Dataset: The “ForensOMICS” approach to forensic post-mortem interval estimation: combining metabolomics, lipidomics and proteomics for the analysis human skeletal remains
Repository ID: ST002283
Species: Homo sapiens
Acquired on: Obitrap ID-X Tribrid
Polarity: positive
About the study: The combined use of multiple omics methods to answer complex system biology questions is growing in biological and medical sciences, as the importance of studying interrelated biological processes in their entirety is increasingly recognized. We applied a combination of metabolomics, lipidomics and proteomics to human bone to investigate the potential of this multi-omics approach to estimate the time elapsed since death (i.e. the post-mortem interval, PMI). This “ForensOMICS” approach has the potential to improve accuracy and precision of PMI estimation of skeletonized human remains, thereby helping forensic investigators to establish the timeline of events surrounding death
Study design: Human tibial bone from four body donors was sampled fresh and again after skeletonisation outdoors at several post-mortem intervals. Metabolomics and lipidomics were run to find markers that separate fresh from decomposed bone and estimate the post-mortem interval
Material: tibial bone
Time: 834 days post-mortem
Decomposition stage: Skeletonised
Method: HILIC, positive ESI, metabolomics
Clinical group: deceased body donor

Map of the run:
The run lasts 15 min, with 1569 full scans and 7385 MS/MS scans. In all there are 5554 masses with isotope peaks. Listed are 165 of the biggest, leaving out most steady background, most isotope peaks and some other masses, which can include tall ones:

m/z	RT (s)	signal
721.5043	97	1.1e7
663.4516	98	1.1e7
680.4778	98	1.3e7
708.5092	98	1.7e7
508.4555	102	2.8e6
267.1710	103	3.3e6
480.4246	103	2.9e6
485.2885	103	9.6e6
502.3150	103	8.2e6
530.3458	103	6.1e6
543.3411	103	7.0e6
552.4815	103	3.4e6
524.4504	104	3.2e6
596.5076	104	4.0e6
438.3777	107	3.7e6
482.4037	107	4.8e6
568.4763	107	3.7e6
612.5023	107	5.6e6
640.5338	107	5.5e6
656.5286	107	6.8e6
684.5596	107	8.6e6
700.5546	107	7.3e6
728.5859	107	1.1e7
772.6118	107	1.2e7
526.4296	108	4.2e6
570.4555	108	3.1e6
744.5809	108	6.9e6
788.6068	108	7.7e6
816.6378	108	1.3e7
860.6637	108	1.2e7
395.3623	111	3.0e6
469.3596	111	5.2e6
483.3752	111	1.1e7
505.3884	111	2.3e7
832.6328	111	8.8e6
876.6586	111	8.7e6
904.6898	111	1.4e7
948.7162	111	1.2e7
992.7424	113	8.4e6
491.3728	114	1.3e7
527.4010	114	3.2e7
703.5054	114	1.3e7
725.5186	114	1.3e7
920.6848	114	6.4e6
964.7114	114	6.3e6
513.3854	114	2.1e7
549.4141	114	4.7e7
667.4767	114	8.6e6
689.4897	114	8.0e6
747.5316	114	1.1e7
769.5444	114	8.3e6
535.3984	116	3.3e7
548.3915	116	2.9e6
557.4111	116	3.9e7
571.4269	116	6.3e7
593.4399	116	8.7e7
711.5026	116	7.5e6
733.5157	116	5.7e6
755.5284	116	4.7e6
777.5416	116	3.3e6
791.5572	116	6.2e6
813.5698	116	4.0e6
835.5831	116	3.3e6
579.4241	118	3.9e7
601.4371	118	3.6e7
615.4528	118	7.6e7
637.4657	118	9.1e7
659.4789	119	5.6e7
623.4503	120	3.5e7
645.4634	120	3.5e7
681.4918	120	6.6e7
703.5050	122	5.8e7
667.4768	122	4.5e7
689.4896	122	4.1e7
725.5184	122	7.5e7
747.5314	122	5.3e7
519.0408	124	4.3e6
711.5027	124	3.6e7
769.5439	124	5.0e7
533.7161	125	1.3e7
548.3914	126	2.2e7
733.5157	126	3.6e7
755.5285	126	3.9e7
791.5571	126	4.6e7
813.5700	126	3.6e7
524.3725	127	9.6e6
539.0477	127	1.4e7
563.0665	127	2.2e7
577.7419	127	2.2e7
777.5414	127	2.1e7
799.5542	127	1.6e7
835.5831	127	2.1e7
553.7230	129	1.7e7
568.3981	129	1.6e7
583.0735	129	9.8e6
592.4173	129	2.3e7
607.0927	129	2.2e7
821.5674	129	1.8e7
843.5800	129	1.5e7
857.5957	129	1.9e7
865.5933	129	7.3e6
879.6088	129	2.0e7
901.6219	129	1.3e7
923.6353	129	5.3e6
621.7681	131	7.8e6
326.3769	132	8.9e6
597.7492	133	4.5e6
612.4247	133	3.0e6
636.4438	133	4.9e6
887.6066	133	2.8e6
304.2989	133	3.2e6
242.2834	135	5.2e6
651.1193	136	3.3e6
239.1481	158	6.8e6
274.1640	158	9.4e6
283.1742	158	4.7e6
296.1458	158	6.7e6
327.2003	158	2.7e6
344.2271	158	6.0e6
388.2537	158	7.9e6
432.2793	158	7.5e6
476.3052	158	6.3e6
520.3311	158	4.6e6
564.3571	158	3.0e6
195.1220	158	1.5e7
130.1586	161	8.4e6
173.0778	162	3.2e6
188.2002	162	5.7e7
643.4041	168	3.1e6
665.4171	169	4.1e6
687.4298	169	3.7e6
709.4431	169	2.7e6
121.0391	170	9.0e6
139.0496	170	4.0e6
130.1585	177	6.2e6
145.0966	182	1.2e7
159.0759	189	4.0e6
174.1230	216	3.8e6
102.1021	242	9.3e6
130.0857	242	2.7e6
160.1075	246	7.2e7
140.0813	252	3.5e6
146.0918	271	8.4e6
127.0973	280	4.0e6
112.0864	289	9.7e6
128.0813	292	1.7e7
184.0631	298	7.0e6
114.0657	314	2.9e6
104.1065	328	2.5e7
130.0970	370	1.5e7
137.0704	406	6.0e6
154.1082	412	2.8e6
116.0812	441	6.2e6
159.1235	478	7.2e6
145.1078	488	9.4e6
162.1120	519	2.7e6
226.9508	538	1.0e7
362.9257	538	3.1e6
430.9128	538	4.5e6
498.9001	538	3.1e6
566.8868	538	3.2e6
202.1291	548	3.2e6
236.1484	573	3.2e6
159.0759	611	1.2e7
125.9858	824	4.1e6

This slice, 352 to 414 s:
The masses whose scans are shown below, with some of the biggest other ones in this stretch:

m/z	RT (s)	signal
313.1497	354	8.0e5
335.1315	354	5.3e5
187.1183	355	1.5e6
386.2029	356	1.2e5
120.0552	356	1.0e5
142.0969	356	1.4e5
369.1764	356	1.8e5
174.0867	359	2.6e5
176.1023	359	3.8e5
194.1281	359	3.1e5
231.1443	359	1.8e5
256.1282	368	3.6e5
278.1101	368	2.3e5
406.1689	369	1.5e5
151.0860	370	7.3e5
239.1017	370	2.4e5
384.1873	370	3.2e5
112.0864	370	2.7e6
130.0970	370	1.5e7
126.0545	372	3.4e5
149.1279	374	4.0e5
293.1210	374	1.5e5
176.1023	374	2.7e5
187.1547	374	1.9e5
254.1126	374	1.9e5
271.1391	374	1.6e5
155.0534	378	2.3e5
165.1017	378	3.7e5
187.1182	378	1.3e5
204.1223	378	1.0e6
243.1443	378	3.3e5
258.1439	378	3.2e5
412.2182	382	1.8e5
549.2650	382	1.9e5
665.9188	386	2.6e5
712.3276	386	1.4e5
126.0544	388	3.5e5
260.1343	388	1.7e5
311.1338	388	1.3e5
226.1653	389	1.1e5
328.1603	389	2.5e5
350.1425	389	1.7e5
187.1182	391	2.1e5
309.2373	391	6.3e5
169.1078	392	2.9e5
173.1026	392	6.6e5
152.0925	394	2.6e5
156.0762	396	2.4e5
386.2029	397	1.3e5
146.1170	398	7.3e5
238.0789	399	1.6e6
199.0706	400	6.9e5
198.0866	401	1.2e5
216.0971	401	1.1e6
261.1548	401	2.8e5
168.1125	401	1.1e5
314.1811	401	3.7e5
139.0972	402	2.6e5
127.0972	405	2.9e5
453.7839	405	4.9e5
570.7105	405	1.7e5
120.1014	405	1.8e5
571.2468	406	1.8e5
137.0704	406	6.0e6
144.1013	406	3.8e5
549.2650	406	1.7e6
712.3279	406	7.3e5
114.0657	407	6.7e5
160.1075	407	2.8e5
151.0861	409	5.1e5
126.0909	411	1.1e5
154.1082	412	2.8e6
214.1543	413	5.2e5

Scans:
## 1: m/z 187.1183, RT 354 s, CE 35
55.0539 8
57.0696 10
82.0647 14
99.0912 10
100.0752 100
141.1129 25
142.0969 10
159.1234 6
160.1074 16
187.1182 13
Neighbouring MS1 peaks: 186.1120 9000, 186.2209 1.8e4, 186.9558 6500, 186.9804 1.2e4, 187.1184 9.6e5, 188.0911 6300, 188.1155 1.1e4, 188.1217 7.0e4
The ion is C7H15N4O2+. (p = 0.95).
Peaks:
55.0539: C4H7+
57.0696: C4H9+
82.0647: C5H8N+
99.0912: C5H11N2+ (loss of C2H4N2O2)
100.0752: C5H10NO+ (loss of C2H5N3O)
141.1129: C6H13N4+ (loss of CH2O2)
142.0969: C6H12N3O+ (loss of CH3NO)
159.1234: C6H15N4O+ (loss of CO)
160.1074: C6H14N3O2+ (loss of HCN)
187.1182: precursor

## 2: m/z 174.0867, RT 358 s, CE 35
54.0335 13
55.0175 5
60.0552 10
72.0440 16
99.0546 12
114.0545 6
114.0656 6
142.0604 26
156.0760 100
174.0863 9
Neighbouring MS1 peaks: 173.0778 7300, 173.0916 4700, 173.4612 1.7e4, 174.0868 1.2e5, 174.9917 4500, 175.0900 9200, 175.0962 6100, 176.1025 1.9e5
Likely formula C6H11N3O3 ([M+H]+, ion C6H12N3O3+). (p = 0.84).
Peaks:
54.0335: C3H4N+
55.0175: C3H3O+
72.0440: C3H6NO+
99.0546: C4H7N2O+ (loss of C2H5NO2)
114.0545: C5H8NO2+ (loss of CH4N2O)
114.0656: C4H8N3O+ (loss of C2H4O2)
142.0604: C5H8N3O2+ (loss of CH4O)
156.0760: C6H10N3O2+ (loss of H2O)
174.0863: precursor

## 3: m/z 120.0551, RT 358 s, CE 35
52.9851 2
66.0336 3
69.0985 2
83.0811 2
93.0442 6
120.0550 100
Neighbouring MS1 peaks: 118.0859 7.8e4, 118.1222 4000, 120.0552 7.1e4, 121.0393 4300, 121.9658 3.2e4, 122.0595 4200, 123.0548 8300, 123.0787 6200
Likely formula C6H5N3 ([M+H]+, ion C6H6N3+). (p = 0.92).
Peaks:
66.0336: C4H4N+ (loss of C2H2N2)
93.0442: C5H5N2+ (loss of HCN)
120.0550: precursor
Structure candidates for C6H5N3 [M+H]+, most likely first:
imidazo[1,2-a]pyrazine, c1cn2ccnc2cn1 (13%)
1H-imidazo[4,5-b]pyridine, c1cnc2nc[nH]c2c1 (6%)
3-aminopyridine-2-carbonitrile, N#Cc1ncccc1N (6%)
none of these (75%)

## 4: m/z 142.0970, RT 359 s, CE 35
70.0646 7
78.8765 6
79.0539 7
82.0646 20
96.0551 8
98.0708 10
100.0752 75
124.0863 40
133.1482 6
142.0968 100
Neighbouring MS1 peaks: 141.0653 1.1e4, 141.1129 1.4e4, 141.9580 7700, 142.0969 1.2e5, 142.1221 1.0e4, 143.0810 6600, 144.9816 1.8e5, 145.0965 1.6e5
Likely formula C6H11N3O ([M+H]+, ion C6H12N3O+). (p = 0.82).
Peaks:
70.0646: C4H8N+ (loss of C2H4N2O)
82.0646: C5H8N+ (loss of CH4N2O)
96.0551: C4H6N3+ (loss of C2H6O)
98.0708: C4H8N3+ (loss of C2H4O)
100.0752: C5H10NO+ (loss of CH2N2)
124.0863: C6H10N3+ (loss of H2O)
142.0968: precursor

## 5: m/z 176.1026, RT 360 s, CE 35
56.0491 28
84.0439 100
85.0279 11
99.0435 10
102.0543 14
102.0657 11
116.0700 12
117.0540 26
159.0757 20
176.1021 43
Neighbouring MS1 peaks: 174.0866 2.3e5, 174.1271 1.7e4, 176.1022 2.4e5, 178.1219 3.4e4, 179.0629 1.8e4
Likely formula C6H13N3O3 ([M+H]+, ion C6H14N3O3+). (p = 0.98). Likely class: Carboxylic acids and derivatives.
Peaks:
56.0491: C3H6N+
84.0439: C4H6NO+ (loss of C2H8N2O2)
85.0279: C4H5O2+ (loss of C2H9N3O)
99.0435: C5H7O2+ (loss of CH7N3O)
102.0543: C4H8NO2+ (loss of C2H6N2O)
102.0657: C3H8N3O+ (loss of C3H6O2)
116.0700: C5H10NO2+ (loss of CH4N2O)
117.0540: C5H9O3+ (loss of CH5N3)
159.0757: C6H11N2O3+ (loss of NH3)
176.1021: precursor
Structure candidates for C6H13N3O3 [M+H]+, most likely first:
COC(=O)CC(O)CN=C(N)N (in silico) (13%)
none of these (87%)

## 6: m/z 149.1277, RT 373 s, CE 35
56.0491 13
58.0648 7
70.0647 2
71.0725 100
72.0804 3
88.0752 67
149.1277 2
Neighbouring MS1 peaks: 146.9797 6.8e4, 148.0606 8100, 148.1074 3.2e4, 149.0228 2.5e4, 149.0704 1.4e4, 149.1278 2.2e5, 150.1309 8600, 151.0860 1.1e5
The ion is C6H17N2O2+. (p = 0.99).
Peaks:
56.0491: C3H6N+
58.0648: C3H8N+ (loss of C3H9NO2)
88.0752: C4H10NO+ (loss of C2H7NO)
149.1277: precursor

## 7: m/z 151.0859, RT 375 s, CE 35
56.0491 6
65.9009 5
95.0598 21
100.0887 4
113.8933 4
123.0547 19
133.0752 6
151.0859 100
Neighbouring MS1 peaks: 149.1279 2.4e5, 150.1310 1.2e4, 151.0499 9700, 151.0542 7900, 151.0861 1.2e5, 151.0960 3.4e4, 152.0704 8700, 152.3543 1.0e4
The ion is C8H11N2O+. (p = 1.00).
Peaks:
56.0491: C3H6N+ (loss of C5H5NO)
95.0598: C5H7N2+ (loss of C3H4O)
123.0547: C6H7N2O+ (loss of C2H4)
133.0752: C8H9N2+ (loss of H2O)
151.0859: precursor

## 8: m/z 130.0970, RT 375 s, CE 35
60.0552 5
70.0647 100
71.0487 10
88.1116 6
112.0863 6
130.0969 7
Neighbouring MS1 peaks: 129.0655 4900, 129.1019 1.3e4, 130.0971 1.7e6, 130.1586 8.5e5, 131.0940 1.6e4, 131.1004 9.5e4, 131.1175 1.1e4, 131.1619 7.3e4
Likely formula C5H11N3O ([M+H]+, ion C5H12N3O+). (p = 0.88).
Peaks:
70.0647: C4H8N+ (loss of CH4N2O)
71.0487: C4H7O+ (loss of CH5N3)
112.0863: C5H10N3+ (loss of H2O)
130.0969: precursor
Structure candidates for C5H11N3O [M+H]+, most likely first:
4-guanidinobutanal, N=C(N)NCCCC=O (30%)
2-hydroxypyrrolidine-1-carboximidamide, N=C(N)N1CCCC1O (15%)
none of these (55%)

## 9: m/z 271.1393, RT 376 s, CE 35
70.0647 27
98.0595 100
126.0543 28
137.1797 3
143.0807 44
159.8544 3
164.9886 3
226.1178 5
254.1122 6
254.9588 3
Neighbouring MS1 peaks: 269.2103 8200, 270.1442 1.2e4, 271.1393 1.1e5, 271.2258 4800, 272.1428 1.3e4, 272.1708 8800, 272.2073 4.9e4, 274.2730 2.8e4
Likely formula C11H18N4O4 ([M+H]+, ion C11H19N4O4+). (p = 0.82). Likely class: Carboxylic acids and derivatives.
Peaks:
70.0647: C4H8N+
98.0595: C5H8NO+
126.0543: C6H8NO2+
143.0807: C6H11N2O2+
226.1178: C10H16N3O3+ (loss of CH3NO)
254.1122: C11H16N3O4+ (loss of NH3)

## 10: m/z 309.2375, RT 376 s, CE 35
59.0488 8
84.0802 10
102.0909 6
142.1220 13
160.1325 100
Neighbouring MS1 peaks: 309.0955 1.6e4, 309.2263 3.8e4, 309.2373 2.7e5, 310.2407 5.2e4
Likely formula C14H32N2O5 ([M+H]+, ion C14H33N2O5+). (p = 0.96). Likely class: Organonitrogen compounds.
Peaks:
59.0488: C3H7O+
84.0802: C5H10N+
102.0909: C5H12NO+
142.1220: C8H16NO+
160.1325: C8H18NO2+
Structure candidates for C14H32N2O5 [M+H]+, most likely first:
CC(O)CN(CC[N+]([O-])(CC(C)O)CC(C)O)CC(C)O (in silico) (12%)
CC(O)CN(CCN(CC(C)O)CC(O)CO)CC(C)O (in silico) (6%)
none of these (82%)

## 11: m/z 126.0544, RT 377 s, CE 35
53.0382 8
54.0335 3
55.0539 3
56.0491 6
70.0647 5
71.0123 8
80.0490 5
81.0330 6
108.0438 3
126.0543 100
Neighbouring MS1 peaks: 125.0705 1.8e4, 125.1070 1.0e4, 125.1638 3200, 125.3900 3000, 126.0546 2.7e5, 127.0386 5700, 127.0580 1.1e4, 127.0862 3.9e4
The ion is C6H8NO2+. May be an in-source fragment. (p = 1.00).
Peaks:
53.0382: C4H5+ (loss of C2H3NO2)
54.0335: C3H4N+ (loss of C3H4O2)
55.0539: C4H7+ (loss of C2HNO2)
56.0491: C3H6N+ (loss of C3H2O2)
70.0647: C4H8N+ (loss of C2O2)
71.0123: C3H3O2+ (loss of C3H5N)
80.0490: C5H6N+ (loss of CH2O2)
81.0330: C5H5O+ (loss of CH3NO)
108.0438: C6H6NO+ (loss of H2O)
126.0543: precursor

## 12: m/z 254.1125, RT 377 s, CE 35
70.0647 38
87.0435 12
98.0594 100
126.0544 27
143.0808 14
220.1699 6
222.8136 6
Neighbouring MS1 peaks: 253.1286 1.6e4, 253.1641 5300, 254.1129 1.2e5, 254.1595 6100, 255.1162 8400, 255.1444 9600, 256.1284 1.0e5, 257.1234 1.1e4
The ion is C11H16N3O4+. (p = 1.00). Likely class: Carboxylic acids and derivatives.
Peaks:
70.0647: C4H8N+
87.0435: C4H7O2+
98.0594: C5H8NO+
126.0544: C6H8NO2+
143.0808: C6H11N2O2+

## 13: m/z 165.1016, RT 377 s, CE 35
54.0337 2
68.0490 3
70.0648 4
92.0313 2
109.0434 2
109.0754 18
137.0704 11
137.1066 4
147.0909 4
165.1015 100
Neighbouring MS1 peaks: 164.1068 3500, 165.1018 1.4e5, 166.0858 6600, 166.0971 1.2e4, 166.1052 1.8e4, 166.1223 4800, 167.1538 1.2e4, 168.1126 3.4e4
Likely formula C9H12N2O ([M+H]+, ion C9H13N2O+). (p = 0.76).
Peaks:
54.0337: C3H4N+
68.0490: C4H6N+ (loss of C5H7NO)
70.0648: C4H8N+ (loss of C5H5NO)
109.0754: C6H9N2+ (loss of C3H4O)
137.0704: C7H9N2O+ (loss of C2H4)
137.1066: C8H13N2+ (loss of CO)
147.0909: C9H11N2+ (loss of H2O)
165.1015: precursor

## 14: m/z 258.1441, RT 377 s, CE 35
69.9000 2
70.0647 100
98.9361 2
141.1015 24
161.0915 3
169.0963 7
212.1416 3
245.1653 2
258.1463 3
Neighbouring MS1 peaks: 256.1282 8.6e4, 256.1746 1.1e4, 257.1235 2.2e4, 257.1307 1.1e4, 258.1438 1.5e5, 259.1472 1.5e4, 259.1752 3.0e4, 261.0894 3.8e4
Likely formula C11H19N3O4 ([M+H]+, ion C11H20N3O4+). (p = 1.00). Likely class: Carboxylic acids and derivatives.
Peaks:
70.0647: C4H8N+
141.1015: C7H13N2O+
169.0963: C8H13N2O2+ (loss of C3H7NO2)
258.1463: precursor
Structure candidates for C11H19N3O4 [M+H]+, most likely first:
Pro-Ala-Ala, CC(NC(=O)C(C)NC(=O)C1CCCN1)C(=O)O (46%)
none of these (54%)

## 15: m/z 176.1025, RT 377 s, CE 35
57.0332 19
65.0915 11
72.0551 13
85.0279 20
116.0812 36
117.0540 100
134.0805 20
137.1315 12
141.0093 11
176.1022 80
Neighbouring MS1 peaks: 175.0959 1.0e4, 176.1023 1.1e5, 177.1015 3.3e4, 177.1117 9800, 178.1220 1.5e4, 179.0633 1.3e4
Likely formula C6H13N3O3 ([M+H]+, ion C6H14N3O3+). (p = 0.97).
Peaks:
57.0332: C3H5O+
85.0279: C4H5O2+ (loss of C2H9N3O)
116.0812: C4H10N3O+ (loss of C2H4O2)
117.0540: C5H9O3+ (loss of CH5N3)
134.0805: C5H12NO3+ (loss of CH2N2)
176.1022: precursor
Structure candidates for C6H13N3O3 [M+H]+, most likely first:
COC(=O)C(O)CCN=C(N)N (in silico) (10%)
none of these (90%)

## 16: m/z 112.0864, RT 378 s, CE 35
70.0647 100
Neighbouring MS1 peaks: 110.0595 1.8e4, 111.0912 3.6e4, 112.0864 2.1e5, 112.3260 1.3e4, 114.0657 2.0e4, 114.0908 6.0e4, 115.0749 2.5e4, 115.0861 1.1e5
Appears at about the same time as scan 8, and the two masses fit one molecule, C5H11N3O, as [M+H]+ there and [M+H-H2O]+ here. The ion is then C5H10N3+.
Peaks:
70.0647: C4H8N+ (loss of CH2N2)

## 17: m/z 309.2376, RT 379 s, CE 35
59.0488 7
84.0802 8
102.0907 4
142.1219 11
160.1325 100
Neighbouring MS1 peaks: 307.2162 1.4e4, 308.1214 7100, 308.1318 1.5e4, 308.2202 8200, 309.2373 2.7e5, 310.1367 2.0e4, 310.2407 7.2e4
Likely formula C14H32N2O5 ([M+H]+, ion C14H33N2O5+). (p = 0.96). Likely class: Organonitrogen compounds.
Peaks:
59.0488: C3H7O+
84.0802: C5H10N+
102.0907: C5H12NO+
142.1219: C8H16NO+
160.1325: C8H18NO2+
Structure candidates for C14H32N2O5 [M+H]+, most likely first:
CC(O)CN(CC[N+]([O-])(CC(C)O)CC(C)O)CC(C)O (in silico) (12%)
CC(O)CN(CCN(CC(C)O)CC(O)CO)CC(C)O (in silico) (6%)
none of these (82%)

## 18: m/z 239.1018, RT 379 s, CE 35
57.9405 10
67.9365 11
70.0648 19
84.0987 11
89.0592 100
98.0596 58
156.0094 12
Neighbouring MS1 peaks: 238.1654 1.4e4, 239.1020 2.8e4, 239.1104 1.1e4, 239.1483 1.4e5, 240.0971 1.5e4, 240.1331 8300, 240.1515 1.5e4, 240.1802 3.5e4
The ion is C11H15N2O4+. (p = 0.98).
Peaks:
70.0648: C4H8N+
89.0592: C4H9O2+
98.0596: C5H8NO+

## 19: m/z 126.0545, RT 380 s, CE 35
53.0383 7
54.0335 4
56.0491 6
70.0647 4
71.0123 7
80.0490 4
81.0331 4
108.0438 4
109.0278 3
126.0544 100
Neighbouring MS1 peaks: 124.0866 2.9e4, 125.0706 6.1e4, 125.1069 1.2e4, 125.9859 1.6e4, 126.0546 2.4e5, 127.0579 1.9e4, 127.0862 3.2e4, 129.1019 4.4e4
The ion is C6H8NO2+. (p = 1.00).
Peaks:
53.0383: C4H5+ (loss of C2H3NO2)
54.0335: C3H4N+ (loss of C3H4O2)
56.0491: C3H6N+ (loss of C3H2O2)
70.0647: C4H8N+ (loss of C2O2)
71.0123: C3H3O2+ (loss of C3H5N)
80.0490: C5H6N+ (loss of CH2O2)
81.0331: C5H5O+ (loss of CH3NO)
108.0438: C6H6NO+ (loss of H2O)
109.0278: C6H5O2+ (loss of NH3)
126.0544: precursor

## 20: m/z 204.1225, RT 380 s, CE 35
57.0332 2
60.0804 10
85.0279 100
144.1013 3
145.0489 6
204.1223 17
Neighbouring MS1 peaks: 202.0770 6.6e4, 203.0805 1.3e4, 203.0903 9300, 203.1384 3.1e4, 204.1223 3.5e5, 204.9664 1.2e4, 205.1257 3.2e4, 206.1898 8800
Level 2: Acetylcarnitine | C9H17NO4 | [M+H]+ | CC(=O)OC(CC(=O)[O-])C[N+](C)(C)C.
Peaks:
57.0332: C3H5O+
60.0804: C3H10N+ protonated trimethylamine
85.0279: C4H5O2+ acylcarnitine marker
144.1013: C7H14NO2+ (loss of C2H4O2)
145.0489: C6H9O4+ (loss of C3H9N)
204.1223: precursor

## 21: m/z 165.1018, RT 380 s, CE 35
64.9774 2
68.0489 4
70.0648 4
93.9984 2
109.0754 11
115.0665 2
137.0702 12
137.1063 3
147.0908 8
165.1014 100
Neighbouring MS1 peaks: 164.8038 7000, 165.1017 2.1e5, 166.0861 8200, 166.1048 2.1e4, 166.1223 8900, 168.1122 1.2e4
Likely formula C9H12N2O ([M+H]+, ion C9H13N2O+). (p = 0.75).
Peaks:
68.0489: C4H6N+ (loss of C5H7NO)
70.0648: C4H8N+ (loss of C5H5NO)
109.0754: C6H9N2+ (loss of C3H4O)
137.0702: C7H9N2O+ (loss of C2H4)
137.1063: C8H13N2+ (loss of CO)
147.0908: C9H11N2+ (loss of H2O)
165.1014: precursor

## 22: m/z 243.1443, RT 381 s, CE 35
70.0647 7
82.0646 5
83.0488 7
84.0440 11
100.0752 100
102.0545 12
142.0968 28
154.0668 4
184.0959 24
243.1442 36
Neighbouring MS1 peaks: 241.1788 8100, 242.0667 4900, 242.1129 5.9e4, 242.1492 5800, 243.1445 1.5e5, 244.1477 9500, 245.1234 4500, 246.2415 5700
Likely formula C10H18N4O3 ([M+H]+, ion C10H19N4O3+). (p = 0.94).
Peaks:
70.0647: C4H8N+
82.0646: C5H8N+
83.0488: C5H7O+
84.0440: C4H6NO+
100.0752: C5H10NO+
102.0545: C4H8NO2+
142.0968: C6H12N3O+
184.0959: C9H14NO3+ (loss of CH5N3)
243.1442: precursor
Structure candidates for C10H18N4O3 [M+H]+, most likely first:
NC(N)=NCCCCC(=O)NC1CCOC1=O (in silico) (13%)
none of these (87%)

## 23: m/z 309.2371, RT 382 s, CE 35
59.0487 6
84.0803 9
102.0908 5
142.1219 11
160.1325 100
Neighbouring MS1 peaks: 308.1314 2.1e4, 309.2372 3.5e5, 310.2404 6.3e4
Likely formula C14H32N2O5 ([M+H]+, ion C14H33N2O5+). (p = 0.96). Likely class: Organonitrogen compounds.
Peaks:
59.0487: C3H7O+
84.0803: C5H10N+
102.0908: C5H12NO+
142.1219: C8H16NO+
160.1325: C8H18NO2+
Structure candidates for C14H32N2O5 [M+H]+, most likely first:
CC(O)CN(CC[N+]([O-])(CC(C)O)CC(C)O)CC(C)O (in silico) (12%)
CC(O)CN(CCN(CC(C)O)CC(O)CO)CC(C)O (in silico) (6%)
none of these (82%)

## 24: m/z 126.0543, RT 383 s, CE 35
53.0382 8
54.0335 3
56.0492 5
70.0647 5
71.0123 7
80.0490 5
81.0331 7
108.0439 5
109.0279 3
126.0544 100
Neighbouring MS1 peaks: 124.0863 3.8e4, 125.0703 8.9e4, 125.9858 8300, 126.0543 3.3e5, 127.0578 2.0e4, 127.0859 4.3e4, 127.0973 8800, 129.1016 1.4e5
Likely formula C6H7NO2 ([M+H]+, ion C6H8NO2+). (p = 0.99).
Peaks:
53.0382: C4H5+ (loss of C2H3NO2)
54.0335: C3H4N+ (loss of C3H4O2)
56.0492: C3H6N+ (loss of C3H2O2)
70.0647: C4H8N+ (loss of C2O2)
71.0123: C3H3O2+ (loss of C3H5N)
80.0490: C5H6N+ (loss of CH2O2)
81.0331: C5H5O+ (loss of CH3NO)
108.0439: C6H6NO+ (loss of H2O)
109.0279: C6H5O2+ (loss of NH3)
126.0544: precursor
Structure candidates for C6H7NO2 [M+H]+, most likely first:
2-methyl-4H-1,4-oxazepin-5-one, CC1=CNC(=O)C=CO1 (6%)
Cc1occc(=O)c1N (in silico) (4%)
Cc1c(N)occc1=O (in silico) (3%)
none of these (87%)

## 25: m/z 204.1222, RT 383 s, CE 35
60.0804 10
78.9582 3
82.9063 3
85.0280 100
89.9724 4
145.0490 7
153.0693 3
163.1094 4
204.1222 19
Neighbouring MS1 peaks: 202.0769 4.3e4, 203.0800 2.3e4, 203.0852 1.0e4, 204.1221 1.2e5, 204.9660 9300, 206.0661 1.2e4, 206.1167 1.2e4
The ion is C9H18NO4+. (p = 1.00). Likely class: Carboxylic acids and derivatives.
Peaks:
60.0804: C3H10N+
85.0280: C4H5O2+
145.0490: C6H9O4+ (loss of C3H9N)
204.1222: precursor

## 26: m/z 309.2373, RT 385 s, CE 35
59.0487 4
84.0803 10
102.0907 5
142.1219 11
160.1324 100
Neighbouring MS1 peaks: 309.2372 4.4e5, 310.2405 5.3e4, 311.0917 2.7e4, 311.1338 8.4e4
Likely formula C14H32N2O5 ([M+H]+, ion C14H33N2O5+). (p = 0.96). Likely class: Organonitrogen compounds.
Peaks:
59.0487: C3H7O+
84.0803: C5H10N+
102.0907: C5H12NO+
142.1219: C8H16NO+
160.1324: C8H18NO2+
Structure candidates for C14H32N2O5 [M+H]+, most likely first:
CC(O)CN(CC[N+]([O-])(CC(C)O)CC(C)O)CC(C)O (in silico) (12%)
CC(O)CN(CCN(CC(C)O)CC(O)CO)CC(C)O (in silico) (6%)
none of these (82%)

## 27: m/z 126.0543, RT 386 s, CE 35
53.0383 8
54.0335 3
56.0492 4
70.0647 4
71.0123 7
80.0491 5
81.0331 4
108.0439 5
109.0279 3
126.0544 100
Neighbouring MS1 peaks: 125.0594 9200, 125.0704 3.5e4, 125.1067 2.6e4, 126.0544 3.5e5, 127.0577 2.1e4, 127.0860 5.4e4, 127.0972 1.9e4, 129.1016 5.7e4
Likely formula C6H7NO2 ([M+H]+, ion C6H8NO2+). (p = 0.98).
Peaks:
53.0383: C4H5+ (loss of C2H3NO2)
54.0335: C3H4N+ (loss of C3H4O2)
56.0492: C3H6N+ (loss of C3H2O2)
70.0647: C4H8N+ (loss of C2O2)
71.0123: C3H3O2+ (loss of C3H5N)
80.0491: C5H6N+ (loss of CH2O2)
81.0331: C5H5O+ (loss of CH3NO)
108.0439: C6H6NO+ (loss of H2O)
109.0279: C6H5O2+ (loss of NH3)
126.0544: precursor
Structure candidates for C6H7NO2 [M+H]+, most likely first:
2-methyl-4H-1,4-oxazepin-5-one, CC1=CNC(=O)C=CO1 (6%)
Cc1occc(=O)c1N (in silico) (4%)
Cc1c(N)occc1=O (in silico) (3%)
none of these (87%)

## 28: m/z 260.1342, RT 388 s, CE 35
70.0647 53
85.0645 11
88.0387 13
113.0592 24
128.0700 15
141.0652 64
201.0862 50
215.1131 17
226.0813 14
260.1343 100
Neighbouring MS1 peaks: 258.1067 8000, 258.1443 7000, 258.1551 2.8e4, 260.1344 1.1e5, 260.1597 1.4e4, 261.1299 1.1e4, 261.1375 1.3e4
Formula C9H17N5O4 ([M+H]+), rings plus double bonds: 4. No structure assigned.
Peaks:
70.0647: C4H8N+
85.0645: C5H9O+
88.0387: C3H6NO2+
113.0592: C6H9O2+
128.0700: C6H10NO2+
141.0652: C6H9N2O2+
201.0862: C8H13N2O4+ (loss of CH5N3)
215.1131: C8H15N4O3+ (loss of CH3NO)
260.1343: precursor

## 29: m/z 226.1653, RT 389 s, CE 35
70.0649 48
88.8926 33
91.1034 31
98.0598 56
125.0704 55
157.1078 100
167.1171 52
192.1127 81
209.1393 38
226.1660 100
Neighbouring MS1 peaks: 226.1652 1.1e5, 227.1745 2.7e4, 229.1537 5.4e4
Best ion formula, uncertain: C10H20N5O+. (p = 0.81).
Peaks:
70.0649: C4H8N+
98.0598: C5H8NO+
125.0704: C6H9N2O+
157.1078: C6H13N4O+ (loss of C4H7N)
167.1171: C9H15N2O+ (loss of CH5N3)
209.1393: C10H17N4O+ (loss of NH3)
226.1660: precursor

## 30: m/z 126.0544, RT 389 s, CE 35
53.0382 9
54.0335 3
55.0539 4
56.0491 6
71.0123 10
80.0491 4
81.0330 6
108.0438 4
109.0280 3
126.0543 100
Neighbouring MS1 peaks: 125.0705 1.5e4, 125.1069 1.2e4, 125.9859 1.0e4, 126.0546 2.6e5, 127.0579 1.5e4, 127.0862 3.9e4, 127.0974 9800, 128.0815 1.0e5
Likely formula C6H7NO2 ([M+H]+, ion C6H8NO2+). (p = 0.98).
Peaks:
53.0382: C4H5+ (loss of C2H3NO2)
54.0335: C3H4N+ (loss of C3H4O2)
55.0539: C4H7+ (loss of C2HNO2)
56.0491: C3H6N+ (loss of C3H2O2)
71.0123: C3H3O2+ (loss of C3H5N)
80.0491: C5H6N+ (loss of CH2O2)
81.0330: C5H5O+ (loss of CH3NO)
108.0438: C6H6NO+ (loss of H2O)
109.0280: C6H5O2+ (loss of NH3)
126.0543: precursor
Structure candidates for C6H7NO2 [M+H]+, most likely first:
2-methyl-4H-1,4-oxazepin-5-one, CC1=CNC(=O)C=CO1 (6%)
Cc1occc(=O)c1N (in silico) (4%)
Cc1c(N)occc1=O (in silico) (3%)
none of these (87%)

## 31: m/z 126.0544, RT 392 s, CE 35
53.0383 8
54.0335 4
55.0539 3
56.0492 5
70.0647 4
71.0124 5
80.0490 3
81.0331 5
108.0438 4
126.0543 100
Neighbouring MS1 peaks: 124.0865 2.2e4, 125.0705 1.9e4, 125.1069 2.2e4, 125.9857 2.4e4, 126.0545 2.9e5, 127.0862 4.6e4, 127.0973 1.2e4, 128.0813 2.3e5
Likely formula C6H7NO2 ([M+H]+, ion C6H8NO2+). (p = 0.98).
Peaks:
53.0383: C4H5+ (loss of C2H3NO2)
54.0335: C3H4N+ (loss of C3H4O2)
55.0539: C4H7+ (loss of C2HNO2)
56.0492: C3H6N+ (loss of C3H2O2)
70.0647: C4H8N+ (loss of C2O2)
71.0124: C3H3O2+ (loss of C3H5N)
80.0490: C5H6N+ (loss of CH2O2)
81.0331: C5H5O+ (loss of CH3NO)
108.0438: C6H6NO+ (loss of H2O)
126.0543: precursor
Structure candidates for C6H7NO2 [M+H]+, most likely first:
2-methyl-4H-1,4-oxazepin-5-one, CC1=CNC(=O)C=CO1 (6%)
Cc1occc(=O)c1N (in silico) (4%)
Cc1c(N)occc1=O (in silico) (3%)
none of these (87%)

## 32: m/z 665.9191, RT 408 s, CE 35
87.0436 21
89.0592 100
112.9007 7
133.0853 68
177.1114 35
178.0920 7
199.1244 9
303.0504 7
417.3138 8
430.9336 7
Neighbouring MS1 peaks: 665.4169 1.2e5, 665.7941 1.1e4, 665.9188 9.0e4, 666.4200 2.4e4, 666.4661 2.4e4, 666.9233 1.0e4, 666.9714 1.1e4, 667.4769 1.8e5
No annotation. The spectrum may be mixed.

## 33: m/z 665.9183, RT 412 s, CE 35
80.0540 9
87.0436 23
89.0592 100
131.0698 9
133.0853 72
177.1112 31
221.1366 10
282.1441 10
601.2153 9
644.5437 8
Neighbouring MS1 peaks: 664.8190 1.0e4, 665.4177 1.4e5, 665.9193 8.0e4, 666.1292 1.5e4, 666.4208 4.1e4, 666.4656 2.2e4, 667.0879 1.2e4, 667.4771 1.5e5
Not annotated. The spectrum may be mixed.

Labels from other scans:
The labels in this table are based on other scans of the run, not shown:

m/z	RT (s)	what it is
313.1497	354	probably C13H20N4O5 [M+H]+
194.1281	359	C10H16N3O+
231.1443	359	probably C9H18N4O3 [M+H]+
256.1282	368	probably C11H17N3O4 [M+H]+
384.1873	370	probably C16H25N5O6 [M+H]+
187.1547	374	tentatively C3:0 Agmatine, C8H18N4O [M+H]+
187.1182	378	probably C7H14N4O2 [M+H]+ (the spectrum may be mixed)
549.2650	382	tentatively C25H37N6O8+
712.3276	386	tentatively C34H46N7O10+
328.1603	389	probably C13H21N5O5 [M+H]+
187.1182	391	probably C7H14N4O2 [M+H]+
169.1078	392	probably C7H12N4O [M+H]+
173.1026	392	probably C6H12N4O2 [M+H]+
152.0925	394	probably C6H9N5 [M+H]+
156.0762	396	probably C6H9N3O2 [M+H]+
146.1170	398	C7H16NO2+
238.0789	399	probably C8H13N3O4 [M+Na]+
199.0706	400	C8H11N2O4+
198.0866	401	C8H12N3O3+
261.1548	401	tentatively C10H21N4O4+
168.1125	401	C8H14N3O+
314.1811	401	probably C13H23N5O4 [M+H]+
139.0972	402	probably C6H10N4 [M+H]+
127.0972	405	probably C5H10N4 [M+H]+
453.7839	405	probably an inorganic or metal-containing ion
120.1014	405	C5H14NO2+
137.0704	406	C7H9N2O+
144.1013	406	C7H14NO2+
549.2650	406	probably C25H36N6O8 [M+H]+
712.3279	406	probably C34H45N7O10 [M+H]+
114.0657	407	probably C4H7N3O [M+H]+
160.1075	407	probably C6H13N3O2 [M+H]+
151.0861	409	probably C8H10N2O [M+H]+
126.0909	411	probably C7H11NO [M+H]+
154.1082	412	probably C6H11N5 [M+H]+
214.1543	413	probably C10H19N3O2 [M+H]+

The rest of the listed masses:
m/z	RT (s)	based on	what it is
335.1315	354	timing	probably [M+Na]+ of the molecule that gives 313.1497 (C13H20N4O5)
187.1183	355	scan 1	C7H15N4O2+
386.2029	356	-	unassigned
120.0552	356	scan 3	probably C6H5N3 [M+H]+
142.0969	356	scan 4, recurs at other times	probably C6H11N3O [M+H]+ (perhaps background, or a peak's tail)
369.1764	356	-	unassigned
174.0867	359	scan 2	probably C6H11N3O3 [M+H]+
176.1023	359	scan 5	probably C6H13N3O3 [M+H]+
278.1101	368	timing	probably [M+Na]+ of the molecule that gives 256.1282 (C11H17N3O4)
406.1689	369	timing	probably [M+Na]+ of the molecule that gives 384.1873 (C16H25N5O6)
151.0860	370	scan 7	C8H11N2O+
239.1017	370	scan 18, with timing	probably [M+H-NH3]+ of the molecule that gives 256.1282 (C11H17N3O4)
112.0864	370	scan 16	C5H10N3+
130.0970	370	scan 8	probably C5H11N3O [M+H]+
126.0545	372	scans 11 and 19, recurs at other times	C6H8NO2+ (perhaps background, or a peak's tail)
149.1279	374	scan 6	C6H17N2O2+
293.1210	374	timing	probably [M+Na]+ of the molecule that gives 271.1391 (C11H18N4O4)
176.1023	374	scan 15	probably C6H13N3O3 [M+H]+
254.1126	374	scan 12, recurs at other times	C11H16N3O4+ (perhaps background, or a peak's tail)
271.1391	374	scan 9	probably C11H18N4O4 [M+H]+
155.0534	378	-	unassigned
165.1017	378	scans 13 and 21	probably C9H12N2O [M+H]+
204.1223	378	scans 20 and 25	putatively Acetylcarnitine, C9H17NO4 [M+H]+
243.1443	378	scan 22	probably C10H18N4O3 [M+H]+
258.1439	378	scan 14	probably C11H19N3O4 [M+H]+
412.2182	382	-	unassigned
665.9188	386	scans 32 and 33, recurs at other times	unassigned (perhaps background, or a peak's tail)
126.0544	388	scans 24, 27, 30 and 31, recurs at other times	probably C6H7NO2 [M+H]+ (perhaps background, or a peak's tail)
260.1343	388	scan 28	probably C9H17N5O4 [M+H]+
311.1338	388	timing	probably [M+H-NH3]+ of the molecule that gives 328.1603 (C13H21N5O5)
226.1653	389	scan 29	tentatively C10H20N5O+
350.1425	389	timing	probably [M+Na]+ of the molecule that gives 328.1603 (C13H21N5O5)
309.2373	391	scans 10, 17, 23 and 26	probably C14H32N2O5 [M+H]+
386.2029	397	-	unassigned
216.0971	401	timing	probably [M+H]+ of the molecule that gives 238.0789 (C8H13N3O4)
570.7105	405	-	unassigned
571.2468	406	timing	probably [M+Na]+ of the molecule that gives 549.2650 (C25H36N6O8)

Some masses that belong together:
- At 354 s, 2 masses probably come from one molecule, C13H20N4O5: 313.1497 [M+H]+ and 335.1315 [M+Na]+.
- At 368 s, 3 masses probably come from one molecule, C11H17N3O4: 256.1282 [M+H]+, 278.1101 [M+Na]+ and 239.1017 [M+H-NH3]+.
- At 370 s, 2 masses probably come from one molecule, C16H25N5O6: 384.1873 [M+H]+ and 406.1689 [M+Na]+.
- At 374 s, 2 masses probably come from one molecule, C11H18N4O4: 271.1391 [M+H]+ and 293.1210 [M+Na]+.
- At 389 s, 3 masses probably come from one molecule, C13H21N5O5: 328.1603 [M+H]+, 350.1425 [M+Na]+ and 311.1338 [M+H-NH3]+.
- At 399 s, 2 masses probably come from one molecule, C8H13N3O4: 238.0789 [M+Na]+ and 216.0971 [M+H]+.
- At 406 s, 2 masses probably come from one molecule, C25H36N6O8: 549.2650 [M+H]+ and 571.2468 [M+Na]+.